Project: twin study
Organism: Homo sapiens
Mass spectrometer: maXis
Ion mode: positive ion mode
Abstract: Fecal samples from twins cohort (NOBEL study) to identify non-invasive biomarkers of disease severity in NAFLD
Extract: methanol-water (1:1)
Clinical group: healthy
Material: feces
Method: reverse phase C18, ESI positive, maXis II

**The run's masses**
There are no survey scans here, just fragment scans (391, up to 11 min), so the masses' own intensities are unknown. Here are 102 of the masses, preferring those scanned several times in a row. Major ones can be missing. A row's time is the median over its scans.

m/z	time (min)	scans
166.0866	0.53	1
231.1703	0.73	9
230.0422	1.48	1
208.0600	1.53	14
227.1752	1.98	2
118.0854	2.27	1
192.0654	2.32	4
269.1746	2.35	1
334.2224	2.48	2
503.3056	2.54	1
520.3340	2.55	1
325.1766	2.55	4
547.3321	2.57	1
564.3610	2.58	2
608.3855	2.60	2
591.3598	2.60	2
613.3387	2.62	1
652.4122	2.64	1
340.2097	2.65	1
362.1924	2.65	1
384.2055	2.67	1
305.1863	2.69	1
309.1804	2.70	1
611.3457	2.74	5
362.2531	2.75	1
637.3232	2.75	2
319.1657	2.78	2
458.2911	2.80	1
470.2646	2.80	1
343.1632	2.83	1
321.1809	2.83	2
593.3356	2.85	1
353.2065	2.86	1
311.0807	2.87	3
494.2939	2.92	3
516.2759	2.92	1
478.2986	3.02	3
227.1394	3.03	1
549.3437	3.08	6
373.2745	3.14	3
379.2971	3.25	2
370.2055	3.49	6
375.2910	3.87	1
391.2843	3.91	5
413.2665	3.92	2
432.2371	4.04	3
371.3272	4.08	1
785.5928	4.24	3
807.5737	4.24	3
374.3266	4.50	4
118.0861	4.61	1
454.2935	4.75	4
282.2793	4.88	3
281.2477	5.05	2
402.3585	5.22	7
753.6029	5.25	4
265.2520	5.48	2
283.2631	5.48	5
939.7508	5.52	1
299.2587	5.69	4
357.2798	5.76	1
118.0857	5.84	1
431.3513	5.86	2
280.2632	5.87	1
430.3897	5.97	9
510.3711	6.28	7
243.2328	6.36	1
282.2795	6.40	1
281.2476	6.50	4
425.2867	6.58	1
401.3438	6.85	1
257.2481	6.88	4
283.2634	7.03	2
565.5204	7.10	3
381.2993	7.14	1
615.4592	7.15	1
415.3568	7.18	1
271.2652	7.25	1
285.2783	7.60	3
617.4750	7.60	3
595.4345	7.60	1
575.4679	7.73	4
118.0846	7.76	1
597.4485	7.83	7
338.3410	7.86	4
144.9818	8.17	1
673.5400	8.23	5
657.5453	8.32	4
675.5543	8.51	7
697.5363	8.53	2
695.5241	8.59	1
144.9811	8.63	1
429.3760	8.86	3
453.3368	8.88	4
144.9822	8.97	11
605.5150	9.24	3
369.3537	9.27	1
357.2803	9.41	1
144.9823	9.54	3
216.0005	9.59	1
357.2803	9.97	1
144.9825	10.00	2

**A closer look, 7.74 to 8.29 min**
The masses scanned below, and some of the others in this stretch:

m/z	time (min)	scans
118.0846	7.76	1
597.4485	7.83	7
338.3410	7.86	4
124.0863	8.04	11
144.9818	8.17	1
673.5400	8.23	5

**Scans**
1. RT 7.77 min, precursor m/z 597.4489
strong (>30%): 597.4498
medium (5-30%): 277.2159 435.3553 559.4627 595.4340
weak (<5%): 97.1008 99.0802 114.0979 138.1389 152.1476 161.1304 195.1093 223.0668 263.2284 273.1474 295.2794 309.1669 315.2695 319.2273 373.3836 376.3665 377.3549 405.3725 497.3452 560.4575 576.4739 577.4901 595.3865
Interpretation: Best ion formula, uncertain: C38H61O5+. This scan alone may not settle the call.

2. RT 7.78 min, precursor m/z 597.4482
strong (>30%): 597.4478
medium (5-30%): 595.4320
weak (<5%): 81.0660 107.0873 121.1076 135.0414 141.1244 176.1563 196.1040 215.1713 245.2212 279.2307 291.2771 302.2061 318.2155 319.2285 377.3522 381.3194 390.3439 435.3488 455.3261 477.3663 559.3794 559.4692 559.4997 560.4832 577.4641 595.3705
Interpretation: Best ion formula, uncertain: C38H61O5+. This scan alone may not settle the call.

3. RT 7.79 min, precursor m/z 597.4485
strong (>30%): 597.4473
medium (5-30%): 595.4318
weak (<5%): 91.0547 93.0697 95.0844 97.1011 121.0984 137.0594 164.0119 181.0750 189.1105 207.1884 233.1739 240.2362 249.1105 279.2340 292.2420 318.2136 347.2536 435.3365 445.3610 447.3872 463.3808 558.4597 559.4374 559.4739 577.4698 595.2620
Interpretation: Best ion formula, uncertain: C38H61O5+. This scan alone may not settle the call.

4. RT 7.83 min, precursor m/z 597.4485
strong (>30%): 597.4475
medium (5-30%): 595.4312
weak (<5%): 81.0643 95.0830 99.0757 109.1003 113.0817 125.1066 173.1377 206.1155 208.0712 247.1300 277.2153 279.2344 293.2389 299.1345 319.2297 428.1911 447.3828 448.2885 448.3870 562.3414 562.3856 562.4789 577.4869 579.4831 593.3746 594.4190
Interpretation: Best ion formula, uncertain: C38H61O5+. This scan alone may not settle the call.

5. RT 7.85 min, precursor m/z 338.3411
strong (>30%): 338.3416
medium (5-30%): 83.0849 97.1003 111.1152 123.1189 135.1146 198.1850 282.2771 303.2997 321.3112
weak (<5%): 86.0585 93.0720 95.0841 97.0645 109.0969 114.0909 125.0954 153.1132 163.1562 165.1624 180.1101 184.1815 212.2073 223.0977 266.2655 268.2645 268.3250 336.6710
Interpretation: Best ion formula, uncertain: C22H44NO+. This scan alone may not settle the call.

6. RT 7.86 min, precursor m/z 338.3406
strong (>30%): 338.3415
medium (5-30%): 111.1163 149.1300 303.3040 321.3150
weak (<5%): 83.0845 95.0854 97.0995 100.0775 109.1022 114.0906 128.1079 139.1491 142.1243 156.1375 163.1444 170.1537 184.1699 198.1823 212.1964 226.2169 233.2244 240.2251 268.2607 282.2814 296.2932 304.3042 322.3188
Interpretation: Ion C22H44NO+, likely [M+H]+ of C22H43NO; structure open. Class: Fatty Acyls.
Fragment ions:
- 338.3415 = C22H44NO+ (precursor)
- 321.3150 = C22H41O+ (loss of NH3)
- 303.3040 = C22H39+ (loss of H2O + NH3)
- 296.2932 = C19H38NO+ (loss of C3H6)
- 226.2169 = C14H28NO+ (loss of C8H16)
- 184.1699 = C11H22NO+ (loss of C11H22)
- 170.1537 = C10H20NO+ (loss of C12H24)
- 156.1375 = C9H18NO+ (loss of C13H26)
- 114.0906 = C6H12NO+
- 111.1163 = C8H15+
- 95.0854 = C7H11+
- 83.0845 = C6H11+

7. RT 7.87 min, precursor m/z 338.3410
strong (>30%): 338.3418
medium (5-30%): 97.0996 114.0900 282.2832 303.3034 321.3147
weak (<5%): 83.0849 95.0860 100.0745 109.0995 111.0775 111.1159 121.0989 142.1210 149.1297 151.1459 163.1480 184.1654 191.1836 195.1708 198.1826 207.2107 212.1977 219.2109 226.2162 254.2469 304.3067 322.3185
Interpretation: Tentatively the lipid FA 22:1 amide (C22H43NO, [M+H]+). This scan alone may not settle the call.
Fragment ions:
- 338.3418 = C22H44NO+ (precursor)
- 321.3147 = C22H41O+ (loss of NH3)
- 303.3034 = C22H39+ (loss of H2O + NH3)
- 254.2469 = C16H32NO+ (loss of C6H12)
- 226.2162 = C14H28NO+ (loss of C8H16)
- 207.2107 = C15H27+ (loss of C7H17NO)
- 163.1480 = C12H19+
- 114.0900 = C6H12NO+
- 111.1159 = C8H15+
- 100.0745 = C5H10NO+
- 95.0860 = C7H11+
- 83.0849 = C6H11+

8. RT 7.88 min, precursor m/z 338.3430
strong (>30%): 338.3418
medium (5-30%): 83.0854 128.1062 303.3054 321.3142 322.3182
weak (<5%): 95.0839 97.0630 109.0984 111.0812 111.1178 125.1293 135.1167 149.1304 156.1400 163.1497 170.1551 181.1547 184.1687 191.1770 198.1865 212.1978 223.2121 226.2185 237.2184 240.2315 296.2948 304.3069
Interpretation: Probably FA 22:1 amide, C22H43NO, as [M+H]+. This scan alone may not settle the call.
Fragment ions:
- 338.3418 = C22H44NO+ (precursor)
- 321.3142 = C22H41O+ (loss of NH3)
- 303.3054 = C22H39+ (loss of H2O + NH3)
- 296.2948 = C19H38NO+ (loss of C3H6)
- 240.2315 = C15H30NO+ (loss of C7H14)
- 184.1687 = C11H22NO+ (loss of C11H22)
- 135.1167 = C10H15+
- 128.1062 = C7H14NO+
- 83.0854 = C6H11+

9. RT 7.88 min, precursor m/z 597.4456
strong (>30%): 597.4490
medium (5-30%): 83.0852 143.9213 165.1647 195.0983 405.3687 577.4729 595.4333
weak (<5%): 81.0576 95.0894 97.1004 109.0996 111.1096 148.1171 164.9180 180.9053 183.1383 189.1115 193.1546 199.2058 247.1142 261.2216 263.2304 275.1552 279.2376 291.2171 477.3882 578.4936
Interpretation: Best ion formula, uncertain: C36H62NaO5+. This ion alone may not settle the call.

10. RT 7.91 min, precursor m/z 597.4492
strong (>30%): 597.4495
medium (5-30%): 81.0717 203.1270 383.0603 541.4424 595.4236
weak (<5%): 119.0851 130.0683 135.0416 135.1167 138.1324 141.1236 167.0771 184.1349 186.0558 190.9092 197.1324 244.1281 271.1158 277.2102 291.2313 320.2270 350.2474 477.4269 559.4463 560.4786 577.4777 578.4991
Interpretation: Best ion formula, uncertain: C38H61O5+. This scan alone may not settle the call.

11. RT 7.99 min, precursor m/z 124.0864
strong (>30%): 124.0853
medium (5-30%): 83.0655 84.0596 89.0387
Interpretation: Composition C6H10N3+; not identified further. This scan alone may not settle the call.

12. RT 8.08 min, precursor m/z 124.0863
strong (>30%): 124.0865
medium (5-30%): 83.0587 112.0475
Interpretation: Composition C6H10N3+; not identified further. This scan alone may not settle the call.

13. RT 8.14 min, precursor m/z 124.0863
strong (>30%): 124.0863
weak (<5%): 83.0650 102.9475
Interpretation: Composition C6H10N3+; not identified further. This scan alone may not settle the call.

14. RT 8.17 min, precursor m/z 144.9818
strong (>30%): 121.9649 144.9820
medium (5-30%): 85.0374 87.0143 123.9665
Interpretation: Reads as inorganic or metal-containing ion.

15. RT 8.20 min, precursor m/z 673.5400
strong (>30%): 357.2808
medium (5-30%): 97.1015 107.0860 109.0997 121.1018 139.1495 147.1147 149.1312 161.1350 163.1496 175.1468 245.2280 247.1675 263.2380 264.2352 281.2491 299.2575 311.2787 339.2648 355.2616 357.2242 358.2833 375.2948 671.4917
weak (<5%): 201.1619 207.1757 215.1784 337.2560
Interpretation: Composition C42H73O6+; not identified further. This scan alone may not settle the call.

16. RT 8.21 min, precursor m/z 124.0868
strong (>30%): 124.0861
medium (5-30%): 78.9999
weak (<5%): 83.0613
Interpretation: Composition C6H10N3+; not identified further. This scan alone may not settle the call.

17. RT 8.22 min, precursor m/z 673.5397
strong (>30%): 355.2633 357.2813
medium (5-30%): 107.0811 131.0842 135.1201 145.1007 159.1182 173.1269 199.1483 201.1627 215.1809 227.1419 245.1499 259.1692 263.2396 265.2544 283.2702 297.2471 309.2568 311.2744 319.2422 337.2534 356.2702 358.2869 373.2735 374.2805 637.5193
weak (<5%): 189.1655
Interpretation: [M+H]+ of C42H72O6; a weak lead is CCCCCCCCC=CCCCCCCCC(=O)OC1CCC2(C)C(C1)CC(O)C1C2CC(O)C2(C)C(C(C)CCC(=O)O)CCC12 or something close to it. Class: Steroids and steroid derivatives.
Fragment ions:
- 637.5193 = C42H69O4+ (loss of 2 H2O)
- 374.2805 = C24H38O3+•
- 373.2735 = C24H37O3+
- 356.2702 = C24H36O2+•
- 355.2633 = C24H35O2+
- 337.2534 = C24H33O+
- 319.2422 = C24H31+
- 309.2568 = C23H33+
- 259.1692 = C17H23O2+
- 227.1419 = C16H19O+
- 201.1627 = C15H21+
- 199.1483 = C15H19+
- 145.1007 = C11H13+
- 131.0842 = C10H11+

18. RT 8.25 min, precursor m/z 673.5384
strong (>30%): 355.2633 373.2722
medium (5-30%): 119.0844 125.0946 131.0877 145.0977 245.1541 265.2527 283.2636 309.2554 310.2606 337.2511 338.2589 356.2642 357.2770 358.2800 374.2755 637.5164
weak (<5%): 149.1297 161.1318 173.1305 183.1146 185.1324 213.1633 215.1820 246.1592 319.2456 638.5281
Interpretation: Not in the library, but it fragments like *OC1CCC2(C)C(C1)CC(O)C1C2CC(O)C2(C)C(C(C)CCC(=O)O)CCC12 with * = one 20:1 acyl chain offset by -28.0313 = -C2H4. Formula C42H72O6, [M+H]+. The scaffold is a hypothesis.
Fragment ions:
- 637.5164 = C42H69O4+ (loss of 2 H2O)
- 373.2722 = C24H37O3+
- 355.2633 = C24H35O2+
- 337.2511 = C24H33O+
- 319.2456 = C17H35O5+
- 265.2527 = C18H33O+
- 245.1541 = C16H21O2+
- 213.1633 = C16H21+
- 185.1324 = C14H17+
- 161.1318 = C12H17+
- 119.0844 = C9H11+

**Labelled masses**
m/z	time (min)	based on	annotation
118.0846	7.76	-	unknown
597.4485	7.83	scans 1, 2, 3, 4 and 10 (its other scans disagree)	tentatively C38H61O5+
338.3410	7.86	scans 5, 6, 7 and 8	likely FA 22:1 amide, C22H43NO [M+H]+, usually a lab contaminant
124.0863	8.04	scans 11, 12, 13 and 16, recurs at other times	probably C6H10N3+ (perhaps background, or a peak's tail)
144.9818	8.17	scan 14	probably an inorganic or metal-containing ion
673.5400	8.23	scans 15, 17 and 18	tentatively CCCCCCCCC=CCCCCCCCC(=O)OC1CCC2(C)C(C1)CC(O)C1C2CC(O)C2(C)C(C(C)CCC(=O)O)CCC12 or an isomer, C42H72O6 [M+H]+